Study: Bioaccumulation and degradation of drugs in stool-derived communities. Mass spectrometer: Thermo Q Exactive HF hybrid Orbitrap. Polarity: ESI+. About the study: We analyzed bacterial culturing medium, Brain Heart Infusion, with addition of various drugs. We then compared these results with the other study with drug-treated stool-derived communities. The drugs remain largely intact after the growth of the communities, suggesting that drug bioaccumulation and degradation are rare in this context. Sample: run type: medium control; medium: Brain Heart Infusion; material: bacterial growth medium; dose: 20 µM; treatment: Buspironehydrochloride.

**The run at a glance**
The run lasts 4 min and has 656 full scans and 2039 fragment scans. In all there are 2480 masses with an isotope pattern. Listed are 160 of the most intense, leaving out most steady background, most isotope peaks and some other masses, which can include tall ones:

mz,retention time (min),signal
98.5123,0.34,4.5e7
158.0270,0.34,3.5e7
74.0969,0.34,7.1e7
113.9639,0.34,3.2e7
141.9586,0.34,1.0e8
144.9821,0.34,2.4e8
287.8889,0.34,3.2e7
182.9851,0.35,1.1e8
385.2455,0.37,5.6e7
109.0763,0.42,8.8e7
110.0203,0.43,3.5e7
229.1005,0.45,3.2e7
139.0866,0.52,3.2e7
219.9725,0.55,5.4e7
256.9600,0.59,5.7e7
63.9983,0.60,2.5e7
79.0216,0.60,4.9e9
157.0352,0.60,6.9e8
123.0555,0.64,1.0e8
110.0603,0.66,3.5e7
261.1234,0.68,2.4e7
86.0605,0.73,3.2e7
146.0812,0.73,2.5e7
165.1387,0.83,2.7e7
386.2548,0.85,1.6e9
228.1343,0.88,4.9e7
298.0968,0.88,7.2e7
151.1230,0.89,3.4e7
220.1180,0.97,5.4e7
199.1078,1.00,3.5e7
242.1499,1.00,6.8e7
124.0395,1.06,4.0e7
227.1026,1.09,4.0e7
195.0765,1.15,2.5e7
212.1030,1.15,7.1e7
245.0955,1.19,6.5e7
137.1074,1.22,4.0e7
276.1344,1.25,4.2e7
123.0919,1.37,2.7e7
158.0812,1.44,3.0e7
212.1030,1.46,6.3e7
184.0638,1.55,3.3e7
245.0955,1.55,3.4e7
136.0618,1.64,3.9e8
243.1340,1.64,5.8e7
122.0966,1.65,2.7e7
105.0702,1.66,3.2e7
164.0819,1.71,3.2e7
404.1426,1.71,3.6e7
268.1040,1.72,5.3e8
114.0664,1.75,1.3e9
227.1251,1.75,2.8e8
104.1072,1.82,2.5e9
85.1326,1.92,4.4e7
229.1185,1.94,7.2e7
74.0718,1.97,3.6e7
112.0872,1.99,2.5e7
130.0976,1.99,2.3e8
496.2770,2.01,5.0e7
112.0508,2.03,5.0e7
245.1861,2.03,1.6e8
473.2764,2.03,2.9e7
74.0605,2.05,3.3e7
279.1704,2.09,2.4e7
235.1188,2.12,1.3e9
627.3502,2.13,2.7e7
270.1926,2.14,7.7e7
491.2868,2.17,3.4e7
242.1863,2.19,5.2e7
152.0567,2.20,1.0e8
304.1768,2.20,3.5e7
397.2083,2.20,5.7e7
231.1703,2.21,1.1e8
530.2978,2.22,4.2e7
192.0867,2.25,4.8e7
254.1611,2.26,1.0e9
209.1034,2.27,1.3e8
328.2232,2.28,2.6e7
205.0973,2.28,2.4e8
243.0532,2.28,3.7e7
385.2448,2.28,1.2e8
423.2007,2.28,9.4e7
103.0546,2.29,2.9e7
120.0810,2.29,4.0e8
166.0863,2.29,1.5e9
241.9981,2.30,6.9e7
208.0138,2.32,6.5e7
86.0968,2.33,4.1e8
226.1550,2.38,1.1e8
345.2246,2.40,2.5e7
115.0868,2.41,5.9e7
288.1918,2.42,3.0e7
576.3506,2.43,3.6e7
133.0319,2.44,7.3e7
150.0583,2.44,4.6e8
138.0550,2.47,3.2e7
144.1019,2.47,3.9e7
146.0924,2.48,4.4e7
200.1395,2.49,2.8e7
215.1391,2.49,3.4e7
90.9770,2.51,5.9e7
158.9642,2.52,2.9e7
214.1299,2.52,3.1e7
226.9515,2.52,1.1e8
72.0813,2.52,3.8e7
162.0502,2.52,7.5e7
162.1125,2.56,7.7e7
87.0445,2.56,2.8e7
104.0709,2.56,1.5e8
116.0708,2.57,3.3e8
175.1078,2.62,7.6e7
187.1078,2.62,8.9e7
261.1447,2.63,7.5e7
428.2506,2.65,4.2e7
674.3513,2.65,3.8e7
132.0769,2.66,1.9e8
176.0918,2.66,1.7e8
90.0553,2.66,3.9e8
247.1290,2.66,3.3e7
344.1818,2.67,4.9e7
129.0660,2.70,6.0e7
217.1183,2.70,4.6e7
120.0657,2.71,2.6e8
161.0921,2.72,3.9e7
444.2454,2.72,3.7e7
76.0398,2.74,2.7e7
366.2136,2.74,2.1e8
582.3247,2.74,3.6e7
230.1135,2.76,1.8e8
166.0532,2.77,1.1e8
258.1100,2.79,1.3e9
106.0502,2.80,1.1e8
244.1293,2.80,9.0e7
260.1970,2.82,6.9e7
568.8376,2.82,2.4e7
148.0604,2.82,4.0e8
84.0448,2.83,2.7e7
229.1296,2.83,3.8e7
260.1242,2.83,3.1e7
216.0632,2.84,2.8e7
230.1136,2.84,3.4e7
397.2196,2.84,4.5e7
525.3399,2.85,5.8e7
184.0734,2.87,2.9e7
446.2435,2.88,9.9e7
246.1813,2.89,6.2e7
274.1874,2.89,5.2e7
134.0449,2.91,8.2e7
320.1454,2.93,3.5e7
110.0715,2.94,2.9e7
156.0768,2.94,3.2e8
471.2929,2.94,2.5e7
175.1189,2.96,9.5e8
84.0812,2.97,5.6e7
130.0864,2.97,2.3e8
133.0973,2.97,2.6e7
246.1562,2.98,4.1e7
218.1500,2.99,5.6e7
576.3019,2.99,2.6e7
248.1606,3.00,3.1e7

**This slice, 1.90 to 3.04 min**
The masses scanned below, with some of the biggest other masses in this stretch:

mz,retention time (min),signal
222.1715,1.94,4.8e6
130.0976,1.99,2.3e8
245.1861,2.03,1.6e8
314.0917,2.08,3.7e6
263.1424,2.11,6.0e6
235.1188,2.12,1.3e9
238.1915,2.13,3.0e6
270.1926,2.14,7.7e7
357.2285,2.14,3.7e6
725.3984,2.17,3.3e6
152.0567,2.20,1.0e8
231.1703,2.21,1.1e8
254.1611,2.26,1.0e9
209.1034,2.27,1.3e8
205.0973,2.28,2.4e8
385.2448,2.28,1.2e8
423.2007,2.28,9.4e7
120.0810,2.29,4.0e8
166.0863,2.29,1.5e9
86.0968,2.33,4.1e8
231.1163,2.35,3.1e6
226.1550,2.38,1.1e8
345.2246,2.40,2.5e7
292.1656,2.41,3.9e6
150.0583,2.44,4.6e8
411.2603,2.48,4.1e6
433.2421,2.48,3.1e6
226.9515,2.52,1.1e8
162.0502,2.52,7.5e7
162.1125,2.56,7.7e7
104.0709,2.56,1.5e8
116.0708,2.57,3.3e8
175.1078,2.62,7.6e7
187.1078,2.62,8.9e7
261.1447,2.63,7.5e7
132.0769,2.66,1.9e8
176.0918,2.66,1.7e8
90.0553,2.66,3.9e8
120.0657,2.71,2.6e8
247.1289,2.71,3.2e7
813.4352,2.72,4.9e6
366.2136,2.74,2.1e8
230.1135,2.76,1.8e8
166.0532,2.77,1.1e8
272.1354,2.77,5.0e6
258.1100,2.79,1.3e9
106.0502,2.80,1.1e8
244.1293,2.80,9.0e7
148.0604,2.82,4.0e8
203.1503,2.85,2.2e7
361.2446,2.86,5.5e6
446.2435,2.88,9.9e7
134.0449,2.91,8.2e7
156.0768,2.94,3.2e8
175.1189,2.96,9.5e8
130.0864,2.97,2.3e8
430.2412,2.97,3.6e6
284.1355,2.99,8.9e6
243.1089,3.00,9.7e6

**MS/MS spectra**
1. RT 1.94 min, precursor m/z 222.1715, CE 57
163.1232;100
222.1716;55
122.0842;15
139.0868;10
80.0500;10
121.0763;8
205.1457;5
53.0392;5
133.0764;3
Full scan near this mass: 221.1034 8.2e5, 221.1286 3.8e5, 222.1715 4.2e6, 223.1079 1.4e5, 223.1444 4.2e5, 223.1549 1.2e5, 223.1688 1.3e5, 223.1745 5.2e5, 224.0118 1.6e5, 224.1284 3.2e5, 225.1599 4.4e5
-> Likely formula C11H19N5 ([M+H]+, ion C11H20N5+). Class: Diazines.
Fragment ions:
  53.0392: C4H5+
  80.0500: C5H6N+
  121.0763: C7H9N2+
  122.0842: C7H10N2+•
  163.1232: C10H15N2+ (CH5N3 lost)
  205.1457: C11H17N4+ (NH3 lost)
  222.1716: precursor

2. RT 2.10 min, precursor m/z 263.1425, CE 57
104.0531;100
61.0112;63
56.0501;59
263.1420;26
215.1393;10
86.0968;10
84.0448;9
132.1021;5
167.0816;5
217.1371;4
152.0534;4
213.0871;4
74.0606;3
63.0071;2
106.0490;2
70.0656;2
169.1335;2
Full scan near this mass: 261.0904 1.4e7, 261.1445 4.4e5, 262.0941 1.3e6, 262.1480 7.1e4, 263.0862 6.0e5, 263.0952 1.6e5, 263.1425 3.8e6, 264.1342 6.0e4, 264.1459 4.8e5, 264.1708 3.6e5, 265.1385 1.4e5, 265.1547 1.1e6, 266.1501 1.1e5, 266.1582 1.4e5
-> Likely formula C11H22N2O3S ([M+H]+, ion C11H23N2O3S+). Class: Carboxylic acids and derivatives.
Fragment ions:
  56.0501: C3H6N+
  61.0112: C2H5S+
  84.0448: C4H6NO+
  86.0968: C5H12N+
  104.0531: C4H10NS+
  132.1021: C6H14NO2+
  152.0534: C8H10NS+
  167.0816: C8H11N2O2+
  215.1393: C10H19N2O3+ (CH4S lost)
  217.1371: C10H21N2OS+ (CH2O2 lost)
  263.1420: precursor

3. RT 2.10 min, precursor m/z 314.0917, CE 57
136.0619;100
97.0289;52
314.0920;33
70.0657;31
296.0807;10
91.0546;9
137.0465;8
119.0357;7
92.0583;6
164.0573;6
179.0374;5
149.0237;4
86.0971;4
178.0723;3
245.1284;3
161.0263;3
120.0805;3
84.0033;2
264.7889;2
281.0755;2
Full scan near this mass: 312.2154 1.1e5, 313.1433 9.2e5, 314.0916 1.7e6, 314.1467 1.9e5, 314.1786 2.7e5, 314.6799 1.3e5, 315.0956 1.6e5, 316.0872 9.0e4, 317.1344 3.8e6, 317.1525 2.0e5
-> Tentatively 5'-Deoxy-5'-(methylsulfinyl)adenosine, C[S+]([O-])CC1OC(n2cnc3c(N)ncnc32)C(O)C1O (C11H15N5O4S, [M+H]+). Class: 5'-deoxyribonucleosides.
Possible structures for C11H15N5O4S [M+H]+ (probability):
  5'-Deoxy-5'-(methylsulfinyl)adenosine, C[S+]([O-])CC1OC(n2cnc3c(N)ncnc32)C(O)C1O: 0.69
  something else: 0.31
Fragment ions:
  70.0657: C4H8N+
  91.0546: C7H7+
  97.0289: C5H5O2+
  119.0357: C5H3N4+
  136.0619: C5H6N5+
  137.0465: C5H5N4O+
  164.0573: C6H6N5O+
  179.0374: C6H11O4S+
  314.0920: precursor

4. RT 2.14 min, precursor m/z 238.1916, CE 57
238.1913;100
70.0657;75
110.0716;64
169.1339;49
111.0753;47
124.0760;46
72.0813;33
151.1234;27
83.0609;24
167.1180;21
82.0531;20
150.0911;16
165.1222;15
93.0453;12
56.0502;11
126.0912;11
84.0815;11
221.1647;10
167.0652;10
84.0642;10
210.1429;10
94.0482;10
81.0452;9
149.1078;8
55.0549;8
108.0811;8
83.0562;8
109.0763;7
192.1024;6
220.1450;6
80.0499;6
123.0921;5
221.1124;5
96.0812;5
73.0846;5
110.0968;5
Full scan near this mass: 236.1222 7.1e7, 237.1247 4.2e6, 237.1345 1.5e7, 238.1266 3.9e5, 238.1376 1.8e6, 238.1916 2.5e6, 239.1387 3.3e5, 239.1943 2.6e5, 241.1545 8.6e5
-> Best formula C13H23N3O as [M+H]+; not identified further.
Fragment ions:
  55.0549: C4H7+
  56.0502: C3H6N+
  70.0657: C4H8N+
  72.0813: C4H10N+
  80.0499: C5H6N+
  81.0452: C4H5N2+
  83.0609: C4H7N2+
  84.0815: C5H10N+
  93.0453: C5H5N2+
  96.0812: C6H10N+
  108.0811: C7H10N+
  109.0763: C6H9N2+
  110.0716: C5H8N3+
  110.0968: C7H12N+
  123.0921: C7H11N2+
  124.0760: C7H10NO+
  126.0912: C7H12NO+
  149.1078: C9H13N2+ (C4H11NO lost)
  150.0911: C9H12NO+ (C4H12N2 lost)
  151.1234: C9H15N2+ (C4H9NO lost)
  167.1180: C9H15N2O+ (C4H9N lost)
  169.1339: C9H17N2O+ (C4H7N lost)
  221.1647: C13H21N2O+ (NH3 lost)
  238.1913: precursor

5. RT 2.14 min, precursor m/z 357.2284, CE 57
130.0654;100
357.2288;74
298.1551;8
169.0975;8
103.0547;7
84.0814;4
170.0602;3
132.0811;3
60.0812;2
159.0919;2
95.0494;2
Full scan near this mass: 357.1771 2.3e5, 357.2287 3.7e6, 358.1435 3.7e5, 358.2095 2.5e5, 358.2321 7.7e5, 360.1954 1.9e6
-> Tentative composition C20H29N4O2+.
Fragment ions:
  103.0547: C8H7+
  130.0654: C9H8N+
  169.0975: C8H13N2O2+
  298.1551: C17H20N3O2+ (C3H9N lost)
  357.2288: precursor

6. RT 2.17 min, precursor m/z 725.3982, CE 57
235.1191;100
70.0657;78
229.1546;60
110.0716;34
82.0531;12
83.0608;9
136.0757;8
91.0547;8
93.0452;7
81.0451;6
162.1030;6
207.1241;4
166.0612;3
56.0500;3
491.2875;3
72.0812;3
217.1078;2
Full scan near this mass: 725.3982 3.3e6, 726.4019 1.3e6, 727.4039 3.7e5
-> Composition C36H53N8O8+; not identified further.
Fragment ions:
  70.0657: C4H8N+
  81.0451: C4H5N2+
  83.0608: C4H7N2+
  91.0547: C7H7+
  93.0452: C5H5N2+
  110.0716: C5H8N3+
  136.0757: C8H10NO+
  162.1030: C9H12N3+
  229.1546: C11H21N2O3+

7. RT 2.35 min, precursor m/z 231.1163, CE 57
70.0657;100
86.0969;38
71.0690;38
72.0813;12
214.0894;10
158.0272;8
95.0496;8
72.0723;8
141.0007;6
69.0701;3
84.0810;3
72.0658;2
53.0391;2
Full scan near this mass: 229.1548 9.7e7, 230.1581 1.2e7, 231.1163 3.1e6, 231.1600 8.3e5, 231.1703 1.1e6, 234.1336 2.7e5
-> Likely formula C10H15NO2S ([M+NH4]+, ion C10H19N2O2S+).
Possible structures for C10H15NO2S [M+NH4]+ (probability):
  N-tert-butylbenzenesulfonamide, CC(C)(C)NS(=O)(=O)c1ccccc1: 0.09
  N-(2-methylpropyl)benzenesulfonamide, CC(C)CNS(=O)(=O)c1ccccc1: 0.04
  something else: 0.87
Fragment ions:
  70.0657: C4H8N+
  72.0813: C4H10N+
  86.0969: C5H12N+
  95.0496: C6H7O+
  158.0272: C6H8NO2S+ (C4H11N lost)
  214.0894: C10H16NO2S+ (NH3 lost)

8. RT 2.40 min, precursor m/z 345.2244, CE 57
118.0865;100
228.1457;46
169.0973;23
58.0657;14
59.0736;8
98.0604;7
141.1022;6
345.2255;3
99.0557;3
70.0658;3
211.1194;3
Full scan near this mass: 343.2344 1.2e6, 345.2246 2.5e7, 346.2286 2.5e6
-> The ion is best explained as C14H29N6O4+.
Fragment ions:
  58.0657: C3H8N+
  98.0604: C5H8NO+
  118.0865: C5H12NO2+
  141.1022: C7H13N2O+
  169.0973: C8H13N2O2+
  228.1457: C9H18N5O2+
  345.2255: precursor

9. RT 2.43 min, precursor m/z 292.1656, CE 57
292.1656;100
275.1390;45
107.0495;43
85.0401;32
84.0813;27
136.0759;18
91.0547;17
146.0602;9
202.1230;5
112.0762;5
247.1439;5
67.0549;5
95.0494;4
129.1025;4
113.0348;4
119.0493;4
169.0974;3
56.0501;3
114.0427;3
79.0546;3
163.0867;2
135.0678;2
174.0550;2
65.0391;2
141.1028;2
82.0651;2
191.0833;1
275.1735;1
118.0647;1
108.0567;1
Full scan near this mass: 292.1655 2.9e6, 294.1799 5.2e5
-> Composition C15H22N3O3+; not identified further.
Fragment ions:
  56.0501: C3H6N+
  67.0549: C5H7+
  79.0546: C6H7+
  84.0813: C5H10N+
  85.0401: C3H5N2O+
  91.0547: C7H7+
  95.0494: C6H7O+
  107.0495: C7H7O+
  112.0762: C6H10NO+
  113.0348: C4H5N2O2+
  119.0493: C8H7O+
  129.1025: C6H13N2O+
  136.0759: C8H10NO+
  146.0602: C9H8NO+
  163.0867: C9H11N2O+
  169.0974: C8H13N2O2+
  202.1230: C13H16NO+ (C2H6N2O2 lost)
  247.1439: C14H19N2O2+ (CH3NO lost)
  275.1390: C15H19N2O3+ (NH3 lost)
  292.1656: precursor

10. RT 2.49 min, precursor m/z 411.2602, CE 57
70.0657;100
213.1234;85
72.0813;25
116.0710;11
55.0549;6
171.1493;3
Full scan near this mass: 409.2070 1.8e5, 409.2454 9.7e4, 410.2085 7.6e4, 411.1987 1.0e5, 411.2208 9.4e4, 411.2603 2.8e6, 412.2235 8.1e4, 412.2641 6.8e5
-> [M+H]+ of C20H34N4O5; probably CC(C)C(N)C(=O)NC(C(=O)N1CCCC1C(=O)N1CCCC1C(=O)O)C(C)C or a near isomer.
Fragment ions:
  55.0549: C4H7+
  70.0657: C4H8N+
  72.0813: C4H10N+
  116.0710: C5H10NO2+
  213.1234: C10H17N2O3+

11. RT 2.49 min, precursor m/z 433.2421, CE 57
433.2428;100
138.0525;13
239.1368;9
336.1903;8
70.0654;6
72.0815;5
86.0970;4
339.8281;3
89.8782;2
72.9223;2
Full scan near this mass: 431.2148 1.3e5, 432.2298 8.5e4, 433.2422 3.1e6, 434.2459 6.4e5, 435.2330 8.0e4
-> Appears at about the same time as scan 10, and together they fit one molecule, C20H34N4O5, as [M+H]+ there and [M+Na]+ here. The ion is then C20H34N4NaO5+.
Possible structures for C20H34N4O5 [M+Na]+ (probability):
  CC(C)C(N)C(=O)NC(C(=O)N1CCCC1C(=O)N1CCCC1C(=O)O)C(C)C: 0.34
  something else: 0.66
Fragment ions:
  70.0654: C4H8N+
  72.0815: C4H10N+
  86.0970: C5H12N+
  138.0525: C5H9NNaO2+
  239.1368: C10H20N2NaO3+
  336.1903: C15H27N3NaO4+ (C5H7NO lost)
  433.2428: precursor

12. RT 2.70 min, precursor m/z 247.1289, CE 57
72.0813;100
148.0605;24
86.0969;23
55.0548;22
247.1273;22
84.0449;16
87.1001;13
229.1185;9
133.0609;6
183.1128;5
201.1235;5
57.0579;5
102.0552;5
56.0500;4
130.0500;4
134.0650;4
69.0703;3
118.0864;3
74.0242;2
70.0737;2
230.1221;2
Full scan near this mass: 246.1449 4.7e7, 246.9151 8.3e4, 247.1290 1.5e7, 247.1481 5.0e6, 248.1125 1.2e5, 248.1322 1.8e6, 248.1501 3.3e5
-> C10H18N2O5, [M+H]+: Val-Glu or an isomer (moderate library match). CC(C)C(N)C(=O)NC(CCC(=O)O)C(=O)O. Belongs to Carboxylic acids and derivatives.
Fragment ions:
  55.0548: C4H7+
  72.0813: C4H10N+
  84.0449: C4H6NO+
  102.0552: C4H8NO2+
  130.0500: C5H8NO3+
  148.0605: C5H10NO4+ (C5H9NO lost)
  247.1273: precursor

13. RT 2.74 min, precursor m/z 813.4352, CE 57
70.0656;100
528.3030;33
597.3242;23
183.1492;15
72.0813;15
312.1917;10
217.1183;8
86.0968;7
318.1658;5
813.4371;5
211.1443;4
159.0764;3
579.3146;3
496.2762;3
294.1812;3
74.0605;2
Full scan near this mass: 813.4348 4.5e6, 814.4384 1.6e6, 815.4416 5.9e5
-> Likely formula C36H60N8O13 ([M+H]+, ion C36H61N8O13+). Class: Polypeptides.
Fragment ions:
  70.0656: C4H8N+
  72.0813: C4H10N+
  86.0968: C5H12N+
  183.1492: C10H19N2O+
  217.1183: C9H17N2O4+
  312.1917: C15H26N3O4+
  813.4371: precursor

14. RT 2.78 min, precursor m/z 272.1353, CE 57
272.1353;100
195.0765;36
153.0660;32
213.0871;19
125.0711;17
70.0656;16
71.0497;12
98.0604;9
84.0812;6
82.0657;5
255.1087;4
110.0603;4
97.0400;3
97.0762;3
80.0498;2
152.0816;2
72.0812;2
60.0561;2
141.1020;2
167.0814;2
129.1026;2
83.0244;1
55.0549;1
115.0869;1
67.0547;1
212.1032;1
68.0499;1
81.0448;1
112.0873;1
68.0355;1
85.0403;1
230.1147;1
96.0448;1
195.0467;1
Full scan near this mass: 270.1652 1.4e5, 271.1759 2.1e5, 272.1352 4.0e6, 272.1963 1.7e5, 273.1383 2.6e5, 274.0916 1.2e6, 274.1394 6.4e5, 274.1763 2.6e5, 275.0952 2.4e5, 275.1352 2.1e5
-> Likely formula C10H17N5O4 ([M+H]+, ion C10H18N5O4+). Class: Carboxylic acids and derivatives.
Possible structures for C10H17N5O4 [M+H]+ (probability):
  cyclo(L-arginyl-aspartyl), N=C(N)NCCCC1NC(=O)C(CC(=O)O)NC1=O: 0.39
  something else: 0.61
Fragment ions:
  70.0656: C4H8N+
  71.0497: C4H7O+
  72.0812: C4H10N+
  80.0498: C5H6N+
  82.0657: C5H8N+
  84.0812: C5H10N+
  97.0400: C4H5N2O+
  97.0762: C5H9N2+
  98.0604: C5H8NO+
  110.0603: C6H8NO+
  125.0711: C6H9N2O+
  129.1026: C6H13N2O+
  141.1020: C7H13N2O+
  152.0816: C7H10N3O+
  153.0660: C7H9N2O2+
  167.0814: C8H11N2O2+
  195.0765: C9H11N2O3+ (CH7N3O lost)
  213.0871: C9H13N2O4+ (CH5N3 lost)
  255.1087: C10H15N4O4+ (NH3 lost)
  272.1353: precursor

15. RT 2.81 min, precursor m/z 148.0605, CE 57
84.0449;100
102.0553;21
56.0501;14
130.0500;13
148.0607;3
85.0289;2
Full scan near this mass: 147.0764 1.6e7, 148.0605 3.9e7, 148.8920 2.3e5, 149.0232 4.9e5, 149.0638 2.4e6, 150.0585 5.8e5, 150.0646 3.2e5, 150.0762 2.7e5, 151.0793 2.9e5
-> Composition C5H10NO4+; not identified further. Class: Carboxylic acids and derivatives. May be an in-source fragment.
Fragment ions:
  56.0501: C3H6N+ (C2H4O4 lost)
  84.0449: C4H6NO+ (CH2O2 + H2O lost)
  102.0553: C4H8NO2+ (CH2O2 lost)
  130.0500: C5H8NO3+ (H2O lost)
  148.0607: precursor

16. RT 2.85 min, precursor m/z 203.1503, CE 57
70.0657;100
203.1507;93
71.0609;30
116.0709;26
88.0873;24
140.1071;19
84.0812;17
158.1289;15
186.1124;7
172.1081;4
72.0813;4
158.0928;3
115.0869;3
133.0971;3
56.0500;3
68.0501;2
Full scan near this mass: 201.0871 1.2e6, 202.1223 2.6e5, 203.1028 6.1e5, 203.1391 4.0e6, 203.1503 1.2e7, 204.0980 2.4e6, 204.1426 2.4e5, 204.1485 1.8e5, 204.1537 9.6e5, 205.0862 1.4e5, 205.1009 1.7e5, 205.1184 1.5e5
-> Likely formula C8H18N4O2 ([M+H]+, ion C8H19N4O2+).
Possible structures for C8H18N4O2 [M+H]+ (probability):
  Symmetric dimethylarginine, CN=C(NC)NCCCC(N)C(=O)O: 0.21
  something else: 0.79
Fragment ions:
  70.0657: C4H8N+
  71.0609: C3H7N2+
  84.0812: C5H10N+
  88.0873: C3H10N3+
  116.0709: C5H10NO2+ (C3H9N3 lost)
  158.1289: C7H16N3O+ (CH3NO lost)
  172.1081: C7H14N3O2+ (CH5N lost)
  203.1507: precursor

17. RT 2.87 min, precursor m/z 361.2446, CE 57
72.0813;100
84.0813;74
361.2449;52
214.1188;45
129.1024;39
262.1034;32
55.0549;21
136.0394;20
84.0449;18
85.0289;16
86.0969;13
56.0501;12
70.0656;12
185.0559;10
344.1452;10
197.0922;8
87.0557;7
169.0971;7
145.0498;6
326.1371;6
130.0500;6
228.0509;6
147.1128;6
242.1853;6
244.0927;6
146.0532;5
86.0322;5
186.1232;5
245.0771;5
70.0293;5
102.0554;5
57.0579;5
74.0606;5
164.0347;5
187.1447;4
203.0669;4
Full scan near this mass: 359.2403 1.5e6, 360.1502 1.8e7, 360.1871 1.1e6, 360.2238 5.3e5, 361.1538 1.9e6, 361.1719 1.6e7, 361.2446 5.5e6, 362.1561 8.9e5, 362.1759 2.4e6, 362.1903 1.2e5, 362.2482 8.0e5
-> Likely formula C16H32N4O5 ([M+H]+, ion C16H33N4O5+).
Fragment ions:
  55.0549: C4H7+
  56.0501: C3H6N+
  70.0293: C3H4NO+
  70.0656: C4H8N+
  72.0813: C4H10N+
  74.0606: C3H8NO+
  84.0449: C4H6NO+
  84.0813: C5H10N+
  85.0289: C4H5O2+
  86.0969: C5H12N+
  87.0557: C3H7N2O+
  102.0554: C4H8NO2+
  129.1024: C6H13N2O+
  130.0500: C5H8NO3+
  136.0394: C7H6NO2+
  145.0498: C6H9O4+
  147.1128: C6H15N2O2+
  164.0347: C8H6NO3+
  169.0971: C8H13N2O2+
  185.0559: C7H9N2O4+
  186.1232: C8H16N3O2+
  187.1447: C9H19N2O2+
  197.0922: C9H13N2O3+
  203.0669: C7H11N2O5+
  214.1188: C9H16N3O3+
  361.2449: precursor

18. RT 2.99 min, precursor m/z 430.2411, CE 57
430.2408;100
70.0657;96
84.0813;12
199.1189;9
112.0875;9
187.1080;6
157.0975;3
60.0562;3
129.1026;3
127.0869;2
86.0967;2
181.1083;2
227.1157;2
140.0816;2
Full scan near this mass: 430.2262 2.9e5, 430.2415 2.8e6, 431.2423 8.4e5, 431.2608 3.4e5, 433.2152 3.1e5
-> Likely formula C17H31N7O6 ([M+H]+, ion C17H32N7O6+).
Possible structures for C17H31N7O6 [M+H]+ (probability):
  CC(NC(=O)C1CCCN1C(=O)C(CO)NC(=O)C(N)CCCNC(=N)N)C(=O)O (in silico): 0.15
  something else: 0.85
Fragment ions:
  70.0657: C4H8N+
  84.0813: C5H10N+
  112.0875: C5H10N3+
  187.1080: C8H15N2O3+
  199.1189: C8H15N4O2+
  430.2408: precursor

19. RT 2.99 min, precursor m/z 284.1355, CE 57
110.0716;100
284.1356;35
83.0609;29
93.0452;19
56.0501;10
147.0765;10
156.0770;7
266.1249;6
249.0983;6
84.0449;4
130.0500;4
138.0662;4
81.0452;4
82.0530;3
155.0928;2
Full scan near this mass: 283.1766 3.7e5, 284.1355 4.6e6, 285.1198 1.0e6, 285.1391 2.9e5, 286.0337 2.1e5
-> Likely formula C11H17N5O4 ([M+H]+, ion C11H18N5O4+). Class: Carboxylic acids and derivatives.
Possible structures for C11H17N5O4 [M+H]+ (probability):
  Histidylglutamine, NC(=O)CCC(NC(=O)C(N)Cc1c[nH]cn1)C(=O)O: 0.45
  something else: 0.55
Fragment ions:
  56.0501: C3H6N+
  83.0609: C4H7N2+
  84.0449: C4H6NO+
  93.0452: C5H5N2+
  110.0716: C5H8N3+
  130.0500: C5H8NO3+
  147.0765: C5H11N2O3+
  156.0770: C6H10N3O2+
  249.0983: C11H13N4O3+ (H2O + NH3 lost)
  266.1249: C11H16N5O3+ (H2O lost)
  284.1356: precursor

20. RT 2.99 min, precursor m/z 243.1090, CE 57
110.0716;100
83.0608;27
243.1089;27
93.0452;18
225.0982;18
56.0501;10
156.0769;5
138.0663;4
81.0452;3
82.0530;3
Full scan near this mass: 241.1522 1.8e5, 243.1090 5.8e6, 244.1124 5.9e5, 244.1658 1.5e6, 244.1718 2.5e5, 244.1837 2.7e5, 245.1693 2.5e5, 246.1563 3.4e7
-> Composition C9H15N4O4+; not identified further. Class: Carboxylic acids and derivatives.
Fragment ions:
  56.0501: C3H6N+
  83.0608: C4H7N2+
  93.0452: C5H5N2+
  110.0716: C5H8N3+
  156.0769: C6H10N3O2+ (C3H5NO2 lost)
  225.0982: C9H13N4O3+ (H2O lost)
  243.1089: precursor

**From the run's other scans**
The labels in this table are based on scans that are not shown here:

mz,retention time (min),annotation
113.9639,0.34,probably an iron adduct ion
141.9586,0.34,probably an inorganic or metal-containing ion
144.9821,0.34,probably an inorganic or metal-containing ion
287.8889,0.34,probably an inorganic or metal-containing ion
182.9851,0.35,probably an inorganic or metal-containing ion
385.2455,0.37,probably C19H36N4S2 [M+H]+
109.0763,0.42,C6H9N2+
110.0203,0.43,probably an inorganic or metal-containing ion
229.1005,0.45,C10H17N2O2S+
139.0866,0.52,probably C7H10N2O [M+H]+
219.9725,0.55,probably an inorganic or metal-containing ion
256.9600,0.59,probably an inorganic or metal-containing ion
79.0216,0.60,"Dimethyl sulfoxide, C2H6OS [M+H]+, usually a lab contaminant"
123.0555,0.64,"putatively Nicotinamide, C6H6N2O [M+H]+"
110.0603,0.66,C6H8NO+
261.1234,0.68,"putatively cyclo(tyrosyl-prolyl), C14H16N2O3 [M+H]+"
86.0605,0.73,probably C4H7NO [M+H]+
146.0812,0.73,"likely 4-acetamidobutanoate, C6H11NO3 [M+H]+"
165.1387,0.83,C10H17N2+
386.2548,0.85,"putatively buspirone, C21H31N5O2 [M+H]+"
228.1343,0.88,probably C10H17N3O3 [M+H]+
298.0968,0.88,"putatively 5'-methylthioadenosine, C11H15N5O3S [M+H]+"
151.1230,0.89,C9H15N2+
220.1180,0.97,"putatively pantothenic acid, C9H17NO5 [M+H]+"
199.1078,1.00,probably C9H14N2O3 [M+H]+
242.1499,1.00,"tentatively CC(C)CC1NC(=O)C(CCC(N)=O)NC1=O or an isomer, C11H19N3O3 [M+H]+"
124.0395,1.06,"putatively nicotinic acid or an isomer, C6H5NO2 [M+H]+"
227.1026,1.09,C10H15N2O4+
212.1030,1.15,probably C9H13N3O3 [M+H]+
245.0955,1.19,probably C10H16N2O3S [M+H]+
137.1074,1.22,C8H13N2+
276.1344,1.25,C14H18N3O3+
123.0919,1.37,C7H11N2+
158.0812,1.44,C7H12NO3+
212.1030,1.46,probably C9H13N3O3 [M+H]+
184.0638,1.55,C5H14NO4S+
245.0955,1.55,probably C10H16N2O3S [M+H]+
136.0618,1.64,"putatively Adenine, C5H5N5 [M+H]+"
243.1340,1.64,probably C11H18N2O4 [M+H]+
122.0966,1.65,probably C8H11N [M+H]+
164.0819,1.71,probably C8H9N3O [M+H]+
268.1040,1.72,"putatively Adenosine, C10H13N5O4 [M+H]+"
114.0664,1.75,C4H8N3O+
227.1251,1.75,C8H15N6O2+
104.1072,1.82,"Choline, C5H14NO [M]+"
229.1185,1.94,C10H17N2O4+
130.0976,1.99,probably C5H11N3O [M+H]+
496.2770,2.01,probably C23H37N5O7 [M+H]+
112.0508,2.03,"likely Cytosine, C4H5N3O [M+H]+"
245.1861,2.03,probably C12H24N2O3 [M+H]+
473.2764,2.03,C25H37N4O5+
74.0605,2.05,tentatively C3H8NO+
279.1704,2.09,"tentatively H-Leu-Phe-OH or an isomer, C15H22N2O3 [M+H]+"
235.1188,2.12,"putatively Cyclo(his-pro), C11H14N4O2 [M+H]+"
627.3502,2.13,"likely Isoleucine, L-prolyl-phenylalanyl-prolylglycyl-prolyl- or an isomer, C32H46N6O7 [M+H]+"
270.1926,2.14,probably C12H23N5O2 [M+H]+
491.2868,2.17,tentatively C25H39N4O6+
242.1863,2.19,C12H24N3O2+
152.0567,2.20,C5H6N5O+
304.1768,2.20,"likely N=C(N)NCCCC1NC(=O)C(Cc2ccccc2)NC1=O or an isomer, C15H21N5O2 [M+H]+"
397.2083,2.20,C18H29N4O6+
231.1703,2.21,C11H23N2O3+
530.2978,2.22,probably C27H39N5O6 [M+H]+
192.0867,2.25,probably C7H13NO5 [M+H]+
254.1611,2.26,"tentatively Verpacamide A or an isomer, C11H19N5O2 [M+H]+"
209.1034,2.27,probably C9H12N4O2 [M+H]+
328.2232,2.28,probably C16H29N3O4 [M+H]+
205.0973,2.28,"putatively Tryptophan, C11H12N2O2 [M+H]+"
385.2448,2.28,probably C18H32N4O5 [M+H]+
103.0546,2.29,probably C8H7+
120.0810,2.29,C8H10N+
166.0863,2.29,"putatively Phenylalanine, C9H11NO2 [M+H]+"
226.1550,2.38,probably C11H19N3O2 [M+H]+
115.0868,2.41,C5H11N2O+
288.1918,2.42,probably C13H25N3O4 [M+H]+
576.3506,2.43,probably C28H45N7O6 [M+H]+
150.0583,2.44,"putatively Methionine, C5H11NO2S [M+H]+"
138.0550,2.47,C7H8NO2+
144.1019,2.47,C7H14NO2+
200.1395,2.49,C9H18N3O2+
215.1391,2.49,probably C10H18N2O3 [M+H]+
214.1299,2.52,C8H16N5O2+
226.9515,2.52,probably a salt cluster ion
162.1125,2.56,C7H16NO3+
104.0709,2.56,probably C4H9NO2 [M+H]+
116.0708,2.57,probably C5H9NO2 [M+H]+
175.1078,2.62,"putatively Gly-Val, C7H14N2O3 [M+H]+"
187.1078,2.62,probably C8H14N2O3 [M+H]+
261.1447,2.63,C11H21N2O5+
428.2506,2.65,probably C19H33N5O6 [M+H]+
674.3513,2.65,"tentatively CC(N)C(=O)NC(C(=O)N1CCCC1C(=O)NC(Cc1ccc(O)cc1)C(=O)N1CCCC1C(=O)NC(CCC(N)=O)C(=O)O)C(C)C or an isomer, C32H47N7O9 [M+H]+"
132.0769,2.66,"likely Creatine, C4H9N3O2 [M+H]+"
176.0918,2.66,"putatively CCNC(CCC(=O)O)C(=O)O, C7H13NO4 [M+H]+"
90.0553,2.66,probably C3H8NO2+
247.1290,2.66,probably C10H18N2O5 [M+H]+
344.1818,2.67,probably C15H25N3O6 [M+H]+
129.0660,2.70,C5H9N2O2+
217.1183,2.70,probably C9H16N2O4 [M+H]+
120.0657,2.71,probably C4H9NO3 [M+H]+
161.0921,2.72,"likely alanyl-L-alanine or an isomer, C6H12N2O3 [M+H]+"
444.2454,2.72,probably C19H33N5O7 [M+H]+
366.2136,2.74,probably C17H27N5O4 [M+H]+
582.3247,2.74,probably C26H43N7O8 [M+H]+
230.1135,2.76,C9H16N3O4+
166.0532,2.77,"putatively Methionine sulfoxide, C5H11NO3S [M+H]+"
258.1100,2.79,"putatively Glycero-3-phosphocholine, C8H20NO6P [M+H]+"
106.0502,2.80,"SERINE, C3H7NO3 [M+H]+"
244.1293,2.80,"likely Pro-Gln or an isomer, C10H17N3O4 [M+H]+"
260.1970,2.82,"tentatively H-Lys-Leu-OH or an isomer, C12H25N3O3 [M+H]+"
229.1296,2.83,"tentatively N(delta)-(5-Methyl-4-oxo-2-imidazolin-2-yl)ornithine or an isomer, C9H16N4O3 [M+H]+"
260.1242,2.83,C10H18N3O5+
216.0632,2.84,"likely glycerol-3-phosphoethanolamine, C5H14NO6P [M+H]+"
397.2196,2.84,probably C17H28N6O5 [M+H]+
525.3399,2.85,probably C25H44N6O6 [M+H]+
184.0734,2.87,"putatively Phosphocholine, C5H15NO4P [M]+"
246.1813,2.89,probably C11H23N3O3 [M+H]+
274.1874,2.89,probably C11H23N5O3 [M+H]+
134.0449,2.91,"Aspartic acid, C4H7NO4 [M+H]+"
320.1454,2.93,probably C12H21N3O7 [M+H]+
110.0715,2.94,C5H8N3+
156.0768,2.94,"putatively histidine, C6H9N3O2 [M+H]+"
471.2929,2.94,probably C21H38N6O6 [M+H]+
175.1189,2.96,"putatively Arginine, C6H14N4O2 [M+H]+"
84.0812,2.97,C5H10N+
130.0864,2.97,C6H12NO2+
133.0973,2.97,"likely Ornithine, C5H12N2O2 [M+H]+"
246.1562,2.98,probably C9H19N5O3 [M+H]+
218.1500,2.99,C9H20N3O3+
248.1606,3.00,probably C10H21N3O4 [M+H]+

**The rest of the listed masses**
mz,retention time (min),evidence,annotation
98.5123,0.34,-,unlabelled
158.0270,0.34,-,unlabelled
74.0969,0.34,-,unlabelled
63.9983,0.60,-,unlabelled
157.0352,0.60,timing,"probably [2M+H]+ of the molecule that gives 79.0216 (Dimethyl sulfoxide), usually a lab contaminant"
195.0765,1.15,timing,probably [M+H-NH3]+ of the molecule that gives 212.1030 (C9H13N3O3)
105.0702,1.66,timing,probably [M+H-NH3]+ of the molecule that gives 122.0966 (C8H11N)
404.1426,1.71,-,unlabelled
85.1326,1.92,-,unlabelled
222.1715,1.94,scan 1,probably C11H19N5 [M+H]+
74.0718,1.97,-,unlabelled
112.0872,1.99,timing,probably [M+H-H2O]+ of the molecule that gives 130.0976 (C5H11N3O)
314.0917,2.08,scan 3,"tentatively 5'-Deoxy-5'-(methylsulfinyl)adenosine, C11H15N5O4S [M+H]+"
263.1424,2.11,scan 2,probably C11H22N2O3S [M+H]+
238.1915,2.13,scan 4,probably C13H23N3O [M+H]+
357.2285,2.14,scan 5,tentatively C20H29N4O2+
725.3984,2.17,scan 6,C36H53N8O8+
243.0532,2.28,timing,probably [M+K]+ of the molecule that gives 205.0973 (putatively Tryptophan)
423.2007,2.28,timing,probably [M+K]+ of the molecule that gives 385.2448 (C18H32N4O5)
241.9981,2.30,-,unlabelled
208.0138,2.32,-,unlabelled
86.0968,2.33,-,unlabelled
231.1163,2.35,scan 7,probably C10H15NO2S [M+NH4]+
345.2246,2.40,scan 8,C14H29N6O4+
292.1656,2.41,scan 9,C15H22N3O3+
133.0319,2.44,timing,probably [M+H-NH3]+ of the molecule that gives 150.0583 (putatively Methionine)
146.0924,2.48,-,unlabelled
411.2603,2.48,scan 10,"likely CC(C)C(N)C(=O)NC(C(=O)N1CCCC1C(=O)N1CCCC1C(=O)O)C(C)C or an isomer, C20H34N4O5 [M+H]+"
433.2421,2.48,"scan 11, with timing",probably [M+Na]+ of the molecule that gives 411.2603 (C20H34N4O5)
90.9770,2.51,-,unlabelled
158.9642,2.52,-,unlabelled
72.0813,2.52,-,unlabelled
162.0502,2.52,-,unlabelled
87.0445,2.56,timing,probably [M+H-NH3]+ of the molecule that gives 104.0709 (C4H9NO2)
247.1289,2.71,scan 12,"tentatively Val-Glu or an isomer, C10H18N2O5 [M+H]+"
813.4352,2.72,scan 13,probably C36H60N8O13 [M+H]+
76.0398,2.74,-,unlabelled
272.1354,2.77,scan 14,probably C10H17N5O4 [M+H]+
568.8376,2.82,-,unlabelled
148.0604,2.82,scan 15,C5H10NO4+
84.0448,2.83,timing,probably an in-source fragment of the molecule that gives 148.0604 (C5H10NO4+)
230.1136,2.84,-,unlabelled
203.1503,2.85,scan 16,probably C8H18N4O2 [M+H]+
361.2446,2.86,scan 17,probably C16H32N4O5 [M+H]+
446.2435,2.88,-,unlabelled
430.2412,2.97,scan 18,probably C17H31N7O6 [M+H]+
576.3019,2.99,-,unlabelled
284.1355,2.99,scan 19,probably C11H17N5O4 [M+H]+
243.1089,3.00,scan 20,C9H15N4O4+

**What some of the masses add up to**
- At 0.60 min, 2 masses probably come from one molecule, Dimethyl sulfoxide (C2H6OS), usually a lab contaminant: 79.0216 [M+H]+ and 157.0352 [2M+H]+.
- At 1.15 min, 2 masses probably come from one molecule, C9H13N3O3: 212.1030 [M+H]+ and 195.0765 [M+H-NH3]+.
- At 1.65 min, 2 masses probably come from one molecule, C8H11N: 122.0966 [M+H]+ and 105.0702 [M+H-NH3]+.
- At 1.99 min, 2 masses probably come from one molecule, C5H11N3O: 130.0976 [M+H]+ and 112.0872 [M+H-H2O]+.
- At 2.28 min, 2 masses probably come from one molecule, putatively Tryptophan (C11H12N2O2): 205.0973 [M+H]+ and 243.0532 [M+K]+.
- At 2.28 min, 2 masses probably come from one molecule, C18H32N4O5: 385.2448 [M+H]+ and 423.2007 [M+K]+.
- At 2.44 min, 2 masses probably come from one molecule, putatively Methionine (C5H11NO2S): 150.0583 [M+H]+ and 133.0319 [M+H-NH3]+.
- At 2.48 min, 2 masses probably come from one molecule, likely CC(C)C(N)C(=O)NC(C(=O)N1CCCC1C(=O)N1CCCC1C(=O)O)C(C)C or an isomer (C20H34N4O5): 411.2603 [M+H]+ and 433.2421 [M+Na]+.
- At 2.56 min, 2 masses probably come from one molecule, C4H9NO2: 104.0709 [M+H]+ and 87.0445 [M+H-NH3]+.